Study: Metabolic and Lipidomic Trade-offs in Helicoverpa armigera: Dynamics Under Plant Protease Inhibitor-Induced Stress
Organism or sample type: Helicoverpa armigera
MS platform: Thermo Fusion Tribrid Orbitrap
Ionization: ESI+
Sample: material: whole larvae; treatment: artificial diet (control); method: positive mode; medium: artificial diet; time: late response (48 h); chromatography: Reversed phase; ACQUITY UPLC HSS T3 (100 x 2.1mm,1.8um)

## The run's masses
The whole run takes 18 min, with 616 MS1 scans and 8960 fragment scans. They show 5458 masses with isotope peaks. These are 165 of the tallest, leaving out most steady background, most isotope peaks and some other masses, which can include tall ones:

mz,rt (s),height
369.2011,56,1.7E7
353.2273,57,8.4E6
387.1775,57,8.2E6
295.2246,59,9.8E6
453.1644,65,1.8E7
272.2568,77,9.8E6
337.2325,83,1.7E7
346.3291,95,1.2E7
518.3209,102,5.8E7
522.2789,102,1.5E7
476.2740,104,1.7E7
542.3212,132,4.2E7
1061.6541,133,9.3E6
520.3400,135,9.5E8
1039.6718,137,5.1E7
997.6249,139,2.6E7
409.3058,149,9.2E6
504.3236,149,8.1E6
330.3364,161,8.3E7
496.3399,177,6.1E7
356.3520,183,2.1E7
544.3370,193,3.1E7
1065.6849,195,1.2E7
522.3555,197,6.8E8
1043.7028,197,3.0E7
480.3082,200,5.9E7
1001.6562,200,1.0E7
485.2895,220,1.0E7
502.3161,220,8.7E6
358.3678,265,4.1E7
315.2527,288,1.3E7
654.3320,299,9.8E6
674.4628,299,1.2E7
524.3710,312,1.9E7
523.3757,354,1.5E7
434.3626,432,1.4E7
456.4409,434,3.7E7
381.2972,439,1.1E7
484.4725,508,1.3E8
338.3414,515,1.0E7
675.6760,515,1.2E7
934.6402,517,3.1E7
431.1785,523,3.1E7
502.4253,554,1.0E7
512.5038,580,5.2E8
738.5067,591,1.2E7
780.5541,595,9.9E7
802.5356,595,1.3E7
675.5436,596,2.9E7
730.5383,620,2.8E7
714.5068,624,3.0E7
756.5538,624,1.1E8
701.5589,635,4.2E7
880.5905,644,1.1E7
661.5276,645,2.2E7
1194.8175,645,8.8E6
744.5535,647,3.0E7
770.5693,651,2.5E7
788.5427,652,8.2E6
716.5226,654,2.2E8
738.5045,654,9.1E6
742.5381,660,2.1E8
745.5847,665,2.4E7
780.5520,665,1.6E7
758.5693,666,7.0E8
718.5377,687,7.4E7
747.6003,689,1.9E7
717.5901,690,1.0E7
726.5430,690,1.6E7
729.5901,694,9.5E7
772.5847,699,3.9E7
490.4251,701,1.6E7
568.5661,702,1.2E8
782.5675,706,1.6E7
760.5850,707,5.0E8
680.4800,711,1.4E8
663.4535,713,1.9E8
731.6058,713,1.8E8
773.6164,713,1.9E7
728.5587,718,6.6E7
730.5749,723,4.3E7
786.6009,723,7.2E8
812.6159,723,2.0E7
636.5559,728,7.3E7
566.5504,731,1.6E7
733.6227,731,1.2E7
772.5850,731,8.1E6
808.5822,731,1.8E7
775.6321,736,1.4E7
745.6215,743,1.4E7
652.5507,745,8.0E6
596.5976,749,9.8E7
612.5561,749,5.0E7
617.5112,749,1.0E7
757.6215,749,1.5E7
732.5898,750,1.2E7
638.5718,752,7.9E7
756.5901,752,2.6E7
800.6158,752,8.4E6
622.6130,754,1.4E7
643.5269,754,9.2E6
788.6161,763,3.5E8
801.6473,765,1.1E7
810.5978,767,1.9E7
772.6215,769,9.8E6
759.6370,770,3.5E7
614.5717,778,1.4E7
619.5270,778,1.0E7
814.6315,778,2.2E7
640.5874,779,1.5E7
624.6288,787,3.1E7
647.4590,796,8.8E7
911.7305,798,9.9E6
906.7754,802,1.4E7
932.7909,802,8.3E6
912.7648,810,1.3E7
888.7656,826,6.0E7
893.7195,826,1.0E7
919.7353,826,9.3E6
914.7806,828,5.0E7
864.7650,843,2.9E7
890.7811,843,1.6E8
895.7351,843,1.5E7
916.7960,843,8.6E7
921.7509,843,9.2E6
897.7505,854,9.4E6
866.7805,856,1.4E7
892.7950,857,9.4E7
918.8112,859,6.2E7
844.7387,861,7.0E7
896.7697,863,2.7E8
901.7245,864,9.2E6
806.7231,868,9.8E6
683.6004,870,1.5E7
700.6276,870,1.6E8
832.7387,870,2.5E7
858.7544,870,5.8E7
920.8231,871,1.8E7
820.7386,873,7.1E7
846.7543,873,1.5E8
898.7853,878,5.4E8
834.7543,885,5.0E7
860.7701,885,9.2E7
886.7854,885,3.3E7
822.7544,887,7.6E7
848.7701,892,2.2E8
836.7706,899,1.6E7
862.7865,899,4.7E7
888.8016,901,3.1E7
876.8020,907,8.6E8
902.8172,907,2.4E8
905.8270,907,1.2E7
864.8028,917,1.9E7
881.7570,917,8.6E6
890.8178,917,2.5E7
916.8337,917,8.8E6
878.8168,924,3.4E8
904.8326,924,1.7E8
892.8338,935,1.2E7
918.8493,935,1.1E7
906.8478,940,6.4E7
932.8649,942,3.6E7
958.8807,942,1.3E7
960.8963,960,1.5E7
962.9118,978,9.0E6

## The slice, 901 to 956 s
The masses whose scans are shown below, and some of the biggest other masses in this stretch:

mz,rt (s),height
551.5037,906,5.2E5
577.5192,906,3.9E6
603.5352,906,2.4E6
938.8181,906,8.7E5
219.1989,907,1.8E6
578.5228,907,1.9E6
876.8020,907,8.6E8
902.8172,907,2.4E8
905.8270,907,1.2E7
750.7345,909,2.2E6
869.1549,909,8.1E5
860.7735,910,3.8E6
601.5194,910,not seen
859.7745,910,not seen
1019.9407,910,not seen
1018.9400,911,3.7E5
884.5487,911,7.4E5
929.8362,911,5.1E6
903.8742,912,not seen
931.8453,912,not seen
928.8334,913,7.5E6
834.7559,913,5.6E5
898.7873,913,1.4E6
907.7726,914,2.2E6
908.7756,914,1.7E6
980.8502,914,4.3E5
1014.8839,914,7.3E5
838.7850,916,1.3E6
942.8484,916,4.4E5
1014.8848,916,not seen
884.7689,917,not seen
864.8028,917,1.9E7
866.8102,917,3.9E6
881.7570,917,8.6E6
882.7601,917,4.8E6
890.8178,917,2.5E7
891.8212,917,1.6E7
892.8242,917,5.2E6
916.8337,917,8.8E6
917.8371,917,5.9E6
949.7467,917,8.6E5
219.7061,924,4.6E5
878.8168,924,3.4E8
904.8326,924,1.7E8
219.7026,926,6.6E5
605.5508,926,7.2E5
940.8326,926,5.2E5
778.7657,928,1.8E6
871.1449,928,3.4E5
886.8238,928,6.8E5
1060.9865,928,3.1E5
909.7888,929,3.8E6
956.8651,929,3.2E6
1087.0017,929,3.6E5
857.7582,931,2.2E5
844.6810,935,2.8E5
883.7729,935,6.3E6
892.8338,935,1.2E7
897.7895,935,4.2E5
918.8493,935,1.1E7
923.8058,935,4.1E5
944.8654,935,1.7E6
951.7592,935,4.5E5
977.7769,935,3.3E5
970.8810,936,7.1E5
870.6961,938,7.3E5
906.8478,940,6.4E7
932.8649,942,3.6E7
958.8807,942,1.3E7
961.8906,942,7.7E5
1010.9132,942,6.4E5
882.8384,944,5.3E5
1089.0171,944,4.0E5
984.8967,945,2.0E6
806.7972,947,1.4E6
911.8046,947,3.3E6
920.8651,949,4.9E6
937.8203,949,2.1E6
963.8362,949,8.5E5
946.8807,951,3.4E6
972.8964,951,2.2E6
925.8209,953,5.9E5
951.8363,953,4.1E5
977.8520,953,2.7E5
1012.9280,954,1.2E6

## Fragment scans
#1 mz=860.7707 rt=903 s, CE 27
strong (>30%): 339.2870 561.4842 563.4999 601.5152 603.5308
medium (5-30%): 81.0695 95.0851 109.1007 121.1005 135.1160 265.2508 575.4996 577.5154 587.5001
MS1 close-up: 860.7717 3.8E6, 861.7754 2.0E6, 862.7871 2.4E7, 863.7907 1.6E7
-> Lipid: TG 51:3 (C54H98O6, [M+NH4]+).

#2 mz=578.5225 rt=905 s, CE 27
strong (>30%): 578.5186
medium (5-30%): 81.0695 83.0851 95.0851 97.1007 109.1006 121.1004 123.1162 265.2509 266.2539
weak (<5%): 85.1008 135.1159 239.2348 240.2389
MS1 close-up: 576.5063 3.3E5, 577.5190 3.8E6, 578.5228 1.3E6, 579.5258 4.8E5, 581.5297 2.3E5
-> Ion formula probably C37H69O4+.

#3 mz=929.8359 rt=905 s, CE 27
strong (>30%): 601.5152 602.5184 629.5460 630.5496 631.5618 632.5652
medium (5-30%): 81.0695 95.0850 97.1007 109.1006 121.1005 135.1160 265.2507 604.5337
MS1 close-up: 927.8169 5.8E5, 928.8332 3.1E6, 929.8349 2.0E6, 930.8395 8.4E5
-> Ion formula C59H110NO6+; adduct and structure open. What was isolated is the M+1 isotope of that ion.

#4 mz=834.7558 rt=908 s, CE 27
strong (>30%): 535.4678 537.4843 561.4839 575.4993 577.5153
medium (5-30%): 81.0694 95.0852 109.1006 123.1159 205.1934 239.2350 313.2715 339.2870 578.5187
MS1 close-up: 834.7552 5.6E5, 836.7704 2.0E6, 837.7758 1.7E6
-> [M+NH4]+ of TG 49:2, C52H96O6 (rule-based lipid annotation). Only the total of carbons and double bonds is known.

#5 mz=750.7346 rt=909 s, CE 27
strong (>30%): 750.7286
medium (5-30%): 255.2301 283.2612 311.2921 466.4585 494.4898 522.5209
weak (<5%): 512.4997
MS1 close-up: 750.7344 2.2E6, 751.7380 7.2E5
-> Ion formula probably C48H96NO4+.

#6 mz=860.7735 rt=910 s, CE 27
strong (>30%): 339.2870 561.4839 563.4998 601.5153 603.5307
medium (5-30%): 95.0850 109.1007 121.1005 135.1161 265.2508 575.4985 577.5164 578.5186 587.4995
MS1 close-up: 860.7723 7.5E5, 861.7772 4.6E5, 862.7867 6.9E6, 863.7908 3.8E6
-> triacylglycerol; TG 51:3; C54H98O6; [M+NH4]+.

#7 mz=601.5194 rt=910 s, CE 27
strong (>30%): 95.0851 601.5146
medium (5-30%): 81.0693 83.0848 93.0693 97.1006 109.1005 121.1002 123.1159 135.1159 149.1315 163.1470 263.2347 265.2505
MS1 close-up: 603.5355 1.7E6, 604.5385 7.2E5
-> Ion C39H69O4+, likely [M+H-H2O]+ of C39H70O5; structure open.

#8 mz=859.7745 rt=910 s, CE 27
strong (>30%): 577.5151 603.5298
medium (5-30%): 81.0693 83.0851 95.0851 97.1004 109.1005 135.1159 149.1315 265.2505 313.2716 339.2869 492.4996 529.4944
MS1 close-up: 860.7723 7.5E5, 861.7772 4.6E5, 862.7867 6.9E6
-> Ion C55H103O6+, likely [M+H]+ of C55H102O6; structure open. Class: Glycerolipids.

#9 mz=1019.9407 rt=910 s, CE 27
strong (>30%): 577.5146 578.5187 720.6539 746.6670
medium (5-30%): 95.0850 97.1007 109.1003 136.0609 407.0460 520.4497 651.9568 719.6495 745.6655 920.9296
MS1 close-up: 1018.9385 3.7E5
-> Small ions: 136.0609 C5H6N5+, 109.1003 C8H13+, 97.1007 C7H13+, 95.0850 C7H11+. Often a marker: 136.0609 (protonated adenine); isomers are possible.

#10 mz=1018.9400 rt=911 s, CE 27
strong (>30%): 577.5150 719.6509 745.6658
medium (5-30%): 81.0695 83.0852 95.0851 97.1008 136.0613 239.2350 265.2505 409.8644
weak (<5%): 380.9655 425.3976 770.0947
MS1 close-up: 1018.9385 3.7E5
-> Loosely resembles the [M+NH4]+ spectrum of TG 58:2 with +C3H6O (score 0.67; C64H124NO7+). Small ions: 97.1008 C7H13+, 95.0851 C7H11+, 83.0852 C6H11+, 81.0695 C6H9+.

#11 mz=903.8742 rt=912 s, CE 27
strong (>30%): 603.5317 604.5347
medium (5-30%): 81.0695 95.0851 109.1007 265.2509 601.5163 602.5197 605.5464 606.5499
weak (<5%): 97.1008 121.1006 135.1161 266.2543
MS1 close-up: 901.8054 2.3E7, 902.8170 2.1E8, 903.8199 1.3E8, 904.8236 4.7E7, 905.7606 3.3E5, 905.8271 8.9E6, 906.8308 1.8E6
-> Small ions: 109.1007 C8H13+, 95.0851 C7H11+, 81.0695 C6H9+.

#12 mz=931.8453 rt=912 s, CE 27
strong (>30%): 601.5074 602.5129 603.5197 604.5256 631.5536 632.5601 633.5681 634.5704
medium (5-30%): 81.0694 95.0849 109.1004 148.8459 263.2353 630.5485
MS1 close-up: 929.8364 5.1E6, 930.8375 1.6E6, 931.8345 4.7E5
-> Ion formula probably C58H111N2O6+. This ion alone may not settle the call.

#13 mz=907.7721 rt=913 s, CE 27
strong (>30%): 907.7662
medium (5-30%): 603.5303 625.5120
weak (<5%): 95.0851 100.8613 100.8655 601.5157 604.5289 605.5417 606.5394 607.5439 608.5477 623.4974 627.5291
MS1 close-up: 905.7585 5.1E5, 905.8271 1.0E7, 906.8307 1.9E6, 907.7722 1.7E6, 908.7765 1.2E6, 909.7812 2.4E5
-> Ion C57H104NaO6+, likely [M+Na]+ of C57H104O6; structure open. Class: Glycerolipids.

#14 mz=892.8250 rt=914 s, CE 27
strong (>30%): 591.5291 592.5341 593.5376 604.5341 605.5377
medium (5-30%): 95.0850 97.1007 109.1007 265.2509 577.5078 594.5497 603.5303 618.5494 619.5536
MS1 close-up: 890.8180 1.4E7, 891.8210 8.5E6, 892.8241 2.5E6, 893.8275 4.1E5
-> Ion formula C56H108NO6+; adduct and structure open. What was isolated is the M+2 isotope of that ion.

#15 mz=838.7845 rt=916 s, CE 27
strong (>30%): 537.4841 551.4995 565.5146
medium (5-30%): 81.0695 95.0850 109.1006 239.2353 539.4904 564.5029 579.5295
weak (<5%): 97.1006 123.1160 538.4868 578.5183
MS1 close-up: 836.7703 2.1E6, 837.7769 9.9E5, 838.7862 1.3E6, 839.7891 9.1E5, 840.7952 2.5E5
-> [M+NH4]+ of TG 49:0, C52H100O6 (rule-based lipid annotation).

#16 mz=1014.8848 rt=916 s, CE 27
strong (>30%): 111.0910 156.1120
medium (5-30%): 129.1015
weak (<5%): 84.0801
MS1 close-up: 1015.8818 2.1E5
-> Small ions: 156.1120 C7H14N3O+, 129.1015 C6H13N2O+, 111.0910 C6H11N2+.

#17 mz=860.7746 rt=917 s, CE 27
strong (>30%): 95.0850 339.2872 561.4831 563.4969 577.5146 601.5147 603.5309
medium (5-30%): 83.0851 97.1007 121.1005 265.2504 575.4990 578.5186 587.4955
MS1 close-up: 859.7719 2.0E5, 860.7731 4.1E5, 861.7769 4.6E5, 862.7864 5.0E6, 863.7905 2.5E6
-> Lipid: TG 51:3 (C54H98O6, [M+NH4]+).

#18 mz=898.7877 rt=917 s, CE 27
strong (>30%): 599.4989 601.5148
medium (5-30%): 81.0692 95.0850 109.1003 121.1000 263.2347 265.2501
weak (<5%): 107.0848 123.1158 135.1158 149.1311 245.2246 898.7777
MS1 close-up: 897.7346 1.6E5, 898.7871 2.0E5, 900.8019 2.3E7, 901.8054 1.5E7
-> Ion C57H104NO6+, likely [M+NH4]+ of C57H100O6; structure open. Class: Glycerolipids.

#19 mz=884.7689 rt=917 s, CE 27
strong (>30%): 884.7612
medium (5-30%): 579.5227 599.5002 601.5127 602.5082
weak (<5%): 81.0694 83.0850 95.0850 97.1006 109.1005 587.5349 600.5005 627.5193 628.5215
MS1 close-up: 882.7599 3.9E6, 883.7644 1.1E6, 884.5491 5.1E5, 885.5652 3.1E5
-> Ion formula C56H102NO6+; adduct and structure open. Class: Glycerolipids.

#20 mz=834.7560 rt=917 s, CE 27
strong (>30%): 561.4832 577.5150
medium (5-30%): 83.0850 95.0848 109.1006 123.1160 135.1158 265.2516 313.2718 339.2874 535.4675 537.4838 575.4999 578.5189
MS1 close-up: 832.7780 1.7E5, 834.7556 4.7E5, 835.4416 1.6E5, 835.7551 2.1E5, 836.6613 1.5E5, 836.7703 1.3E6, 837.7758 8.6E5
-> Level 3: TG 49:2 | C52H96O6 | [M+NH4]+.

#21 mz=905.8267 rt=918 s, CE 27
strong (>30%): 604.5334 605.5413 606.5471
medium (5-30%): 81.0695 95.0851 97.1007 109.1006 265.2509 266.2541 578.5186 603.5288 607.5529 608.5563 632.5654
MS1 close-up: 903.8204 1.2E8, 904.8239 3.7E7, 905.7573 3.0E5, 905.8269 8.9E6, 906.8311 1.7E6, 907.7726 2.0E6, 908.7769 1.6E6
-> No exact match. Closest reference: TG 54:2 ([M+NH4]+ 904.8328), shifted by +0.9952 (+N -CH). Likely C56H105NO6, observed as [M+NH4]+. The link is tentative.

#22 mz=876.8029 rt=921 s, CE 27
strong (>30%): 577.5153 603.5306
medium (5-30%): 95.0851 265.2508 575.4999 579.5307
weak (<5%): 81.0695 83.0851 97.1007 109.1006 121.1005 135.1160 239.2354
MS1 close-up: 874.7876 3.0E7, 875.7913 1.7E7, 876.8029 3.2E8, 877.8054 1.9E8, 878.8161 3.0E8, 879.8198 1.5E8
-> triacylglycerol; TG 52:2; C55H102O6; [M+NH4]+.

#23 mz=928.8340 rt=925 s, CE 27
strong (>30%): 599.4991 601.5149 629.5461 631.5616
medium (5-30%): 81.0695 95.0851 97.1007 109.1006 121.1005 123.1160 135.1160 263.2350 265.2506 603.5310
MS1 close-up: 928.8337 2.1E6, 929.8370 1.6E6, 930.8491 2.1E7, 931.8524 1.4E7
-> [M+NH4]+ of TG 56:4, C59H106O6 (rule-based lipid annotation). Only the total of carbons and double bonds is known.

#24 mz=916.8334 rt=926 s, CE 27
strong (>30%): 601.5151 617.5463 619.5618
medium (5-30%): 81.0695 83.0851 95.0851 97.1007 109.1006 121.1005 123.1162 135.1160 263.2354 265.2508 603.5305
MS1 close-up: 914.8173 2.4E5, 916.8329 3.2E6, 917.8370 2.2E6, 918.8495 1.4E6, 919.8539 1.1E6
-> Level 3: TG 55:3 | C58H106O6 | [M+NH4]+. Only the total of carbons and double bonds is known.

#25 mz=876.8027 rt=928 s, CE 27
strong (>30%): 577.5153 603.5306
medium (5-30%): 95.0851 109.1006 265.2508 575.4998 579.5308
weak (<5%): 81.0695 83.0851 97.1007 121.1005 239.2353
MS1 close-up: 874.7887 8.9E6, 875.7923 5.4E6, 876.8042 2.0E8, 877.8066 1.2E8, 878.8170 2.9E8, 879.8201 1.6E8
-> Lipid: TG 52:2 (C55H102O6, [M+NH4]+). Sum composition; the individual chains are not resolved.

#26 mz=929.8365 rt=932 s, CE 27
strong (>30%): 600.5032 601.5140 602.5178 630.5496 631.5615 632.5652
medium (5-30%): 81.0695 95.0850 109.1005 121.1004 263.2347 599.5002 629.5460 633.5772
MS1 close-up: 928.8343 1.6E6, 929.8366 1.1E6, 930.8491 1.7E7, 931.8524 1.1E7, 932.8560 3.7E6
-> Ion formula C59H110NO6+; adduct and structure open. What was isolated is the M+1 isotope of that ion.

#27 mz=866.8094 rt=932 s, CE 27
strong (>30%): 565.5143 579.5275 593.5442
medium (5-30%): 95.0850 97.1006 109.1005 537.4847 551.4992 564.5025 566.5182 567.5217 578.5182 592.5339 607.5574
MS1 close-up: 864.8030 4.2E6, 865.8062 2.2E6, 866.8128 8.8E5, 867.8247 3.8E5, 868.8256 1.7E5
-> Ion formula probably C54H106NO6+.

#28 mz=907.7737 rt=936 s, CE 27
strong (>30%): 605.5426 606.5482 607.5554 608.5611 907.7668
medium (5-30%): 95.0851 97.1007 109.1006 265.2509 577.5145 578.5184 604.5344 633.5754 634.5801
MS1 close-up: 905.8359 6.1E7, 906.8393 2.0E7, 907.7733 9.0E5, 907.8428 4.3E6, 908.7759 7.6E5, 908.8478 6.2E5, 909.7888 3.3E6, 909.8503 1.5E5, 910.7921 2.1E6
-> Ion formula C57H104NaO6+; adduct and structure open. A better scan would help confirm this. Some main peaks are unassigned, so the spectrum may be mixed. The spectrum may be mixed.

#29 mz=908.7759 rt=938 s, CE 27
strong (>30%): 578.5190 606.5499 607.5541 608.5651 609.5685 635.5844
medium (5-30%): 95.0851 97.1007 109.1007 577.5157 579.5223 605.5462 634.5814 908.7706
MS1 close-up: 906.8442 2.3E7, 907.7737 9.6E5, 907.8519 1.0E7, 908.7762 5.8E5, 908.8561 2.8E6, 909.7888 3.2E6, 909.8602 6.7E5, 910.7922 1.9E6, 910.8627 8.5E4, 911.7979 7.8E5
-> Ion formula probably C57H104NaO6+. What was isolated is the M+1 isotope of that ion. The spectrum may be mixed.

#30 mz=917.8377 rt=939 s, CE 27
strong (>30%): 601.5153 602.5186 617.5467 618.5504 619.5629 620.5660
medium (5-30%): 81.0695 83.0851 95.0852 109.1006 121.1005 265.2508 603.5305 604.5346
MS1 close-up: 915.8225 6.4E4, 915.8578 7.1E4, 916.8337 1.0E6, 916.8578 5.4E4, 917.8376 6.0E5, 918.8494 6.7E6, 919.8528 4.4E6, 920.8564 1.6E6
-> Ion formula C58H110NO6+; adduct and structure open. What was isolated is the M+1 isotope of that ion.

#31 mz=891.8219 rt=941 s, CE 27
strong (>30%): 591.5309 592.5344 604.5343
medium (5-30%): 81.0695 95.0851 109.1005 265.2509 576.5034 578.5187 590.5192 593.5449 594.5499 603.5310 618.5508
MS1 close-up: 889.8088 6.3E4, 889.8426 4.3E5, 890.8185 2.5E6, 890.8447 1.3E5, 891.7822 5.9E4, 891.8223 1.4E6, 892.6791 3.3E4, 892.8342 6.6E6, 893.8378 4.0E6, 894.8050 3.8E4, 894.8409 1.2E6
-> Ion formula C56H108NO6+; adduct and structure open. What was isolated is the M+1 isotope of that ion.

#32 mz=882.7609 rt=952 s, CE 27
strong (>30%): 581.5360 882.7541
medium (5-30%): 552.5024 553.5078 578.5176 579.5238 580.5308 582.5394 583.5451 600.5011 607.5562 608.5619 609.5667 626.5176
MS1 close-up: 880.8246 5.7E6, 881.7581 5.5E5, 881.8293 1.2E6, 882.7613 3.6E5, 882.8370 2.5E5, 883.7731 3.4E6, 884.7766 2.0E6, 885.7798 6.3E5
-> Ion formula C55H102NaO6+; adduct and structure open. What was isolated is the M+1 isotope of that ion.

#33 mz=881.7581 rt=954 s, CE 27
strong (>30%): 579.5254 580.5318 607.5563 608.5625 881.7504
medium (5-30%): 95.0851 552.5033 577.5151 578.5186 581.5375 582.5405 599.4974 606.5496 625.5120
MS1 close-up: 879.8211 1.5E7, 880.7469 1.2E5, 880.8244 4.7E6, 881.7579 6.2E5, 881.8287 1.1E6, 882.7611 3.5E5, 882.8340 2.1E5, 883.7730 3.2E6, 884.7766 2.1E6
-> Ion formula C55H102NaO6+; adduct and structure open. A better scan would help confirm this. Some main peaks are unassigned, so the spectrum may be mixed. The spectrum may be mixed.

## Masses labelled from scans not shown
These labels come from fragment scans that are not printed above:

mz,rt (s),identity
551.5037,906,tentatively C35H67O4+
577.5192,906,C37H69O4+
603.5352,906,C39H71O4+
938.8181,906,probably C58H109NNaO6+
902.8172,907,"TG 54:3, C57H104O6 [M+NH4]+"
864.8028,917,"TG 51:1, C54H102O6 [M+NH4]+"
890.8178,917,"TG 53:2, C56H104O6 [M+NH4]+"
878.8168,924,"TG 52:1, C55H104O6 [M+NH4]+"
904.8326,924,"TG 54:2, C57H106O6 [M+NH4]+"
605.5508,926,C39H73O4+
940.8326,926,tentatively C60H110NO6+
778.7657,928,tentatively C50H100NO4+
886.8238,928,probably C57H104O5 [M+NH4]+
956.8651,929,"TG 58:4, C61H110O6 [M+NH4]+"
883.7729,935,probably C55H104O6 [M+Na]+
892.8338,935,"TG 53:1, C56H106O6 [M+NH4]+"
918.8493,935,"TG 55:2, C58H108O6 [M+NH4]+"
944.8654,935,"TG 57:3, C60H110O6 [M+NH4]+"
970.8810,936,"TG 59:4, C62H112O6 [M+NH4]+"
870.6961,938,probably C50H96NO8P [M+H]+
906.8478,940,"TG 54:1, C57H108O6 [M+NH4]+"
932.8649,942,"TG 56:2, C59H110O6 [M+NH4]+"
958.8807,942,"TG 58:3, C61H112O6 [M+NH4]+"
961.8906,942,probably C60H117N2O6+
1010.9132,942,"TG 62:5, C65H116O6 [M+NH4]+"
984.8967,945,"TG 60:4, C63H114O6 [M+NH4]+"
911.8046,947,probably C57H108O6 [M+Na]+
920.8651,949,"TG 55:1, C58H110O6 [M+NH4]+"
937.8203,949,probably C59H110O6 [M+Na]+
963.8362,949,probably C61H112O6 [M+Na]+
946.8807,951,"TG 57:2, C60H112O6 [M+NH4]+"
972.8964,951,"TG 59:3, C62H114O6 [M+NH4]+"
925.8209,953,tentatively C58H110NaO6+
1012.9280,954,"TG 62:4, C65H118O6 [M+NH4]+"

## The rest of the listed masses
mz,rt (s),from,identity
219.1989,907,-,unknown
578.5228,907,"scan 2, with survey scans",probably an isotope peak of 577.5192
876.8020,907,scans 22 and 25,"TG 52:2, C55H102O6 [M+NH4]+"
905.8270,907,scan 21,probably C56H105NO6 [M+NH4]+
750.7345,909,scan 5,tentatively C48H96NO4+
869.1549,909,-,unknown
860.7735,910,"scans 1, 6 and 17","TG 51:3, C54H98O6 [M+NH4]+"
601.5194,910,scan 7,"probably C39H70O5 [M+H-H2O]+ (not in the survey scan, so doubtful)"
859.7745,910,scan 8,"probably C55H102O6 [M+H]+ (not in the survey scan, so doubtful)"
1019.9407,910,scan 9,unknown
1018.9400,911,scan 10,unknown
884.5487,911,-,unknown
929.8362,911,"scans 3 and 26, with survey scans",probably an isotope peak of 928.8334
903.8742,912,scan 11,unknown
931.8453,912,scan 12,"tentatively C58H111N2O6+ (not in the survey scan, so doubtful)"
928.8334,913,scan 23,"TG 56:4, C59H106O6 [M+NH4]+"
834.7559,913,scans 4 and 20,"TG 49:2, C52H96O6 [M+NH4]+"
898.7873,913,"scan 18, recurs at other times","probably C57H100O6 [M+NH4]+ (perhaps background, or a peak's tail)"
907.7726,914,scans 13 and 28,probably C57H104O6 [M+Na]+
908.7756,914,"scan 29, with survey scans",probably an isotope peak of 907.7726
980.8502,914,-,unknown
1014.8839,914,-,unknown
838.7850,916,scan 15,"TG 49:0, C52H100O6 [M+NH4]+"
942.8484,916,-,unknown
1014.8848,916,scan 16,unknown
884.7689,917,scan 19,"C56H102NO6+ (not in the survey scan, so doubtful)"
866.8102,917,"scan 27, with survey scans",probably an isotope peak of 864.8028
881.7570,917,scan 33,probably C55H102NaO6+ (the spectrum may be mixed)
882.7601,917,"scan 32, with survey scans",probably an isotope peak of 881.7570
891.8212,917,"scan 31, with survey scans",probably an isotope peak of 890.8178
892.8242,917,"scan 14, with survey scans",probably an isotope peak of 890.8178
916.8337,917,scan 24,"TG 55:3, C58H106O6 [M+NH4]+"
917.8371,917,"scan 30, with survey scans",probably an isotope peak of 916.8337
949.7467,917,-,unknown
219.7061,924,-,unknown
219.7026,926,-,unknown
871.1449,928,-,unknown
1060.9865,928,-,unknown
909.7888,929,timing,probably [M+Na]+ of the molecule that gives 904.8326 (TG 54:2)
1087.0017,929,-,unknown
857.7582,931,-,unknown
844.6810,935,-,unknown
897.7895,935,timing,probably [M+Na]+ of the molecule that gives 892.8338 (TG 53:1)
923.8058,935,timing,probably [M+Na]+ of the molecule that gives 918.8493 (TG 55:2)
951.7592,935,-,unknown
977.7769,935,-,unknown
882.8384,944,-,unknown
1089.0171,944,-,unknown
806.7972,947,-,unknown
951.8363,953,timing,probably [M+Na]+ of the molecule that gives 946.8807 (TG 57:2)
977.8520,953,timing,probably [M+Na]+ of the molecule that gives 972.8964 (TG 59:3)

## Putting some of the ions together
- At 924 s, 2 masses probably come from one molecule, TG 54:2 (C57H106O6): 904.8326 [M+NH4]+ and 909.7888 [M+Na]+.
- At 935 s, 2 masses probably come from one molecule, TG 53:1 (C56H106O6): 892.8338 [M+NH4]+ and 897.7895 [M+Na]+.
- At 935 s, 2 masses probably come from one molecule, TG 55:2 (C58H108O6): 918.8493 [M+NH4]+ and 923.8058 [M+Na]+.
- At 951 s, 2 masses probably come from one molecule, TG 57:2 (C60H112O6): 946.8807 [M+NH4]+ and 951.8363 [M+Na]+.
- At 951 s, 2 masses probably come from one molecule, TG 59:3 (C62H114O6): 972.8964 [M+NH4]+ and 977.8520 [M+Na]+.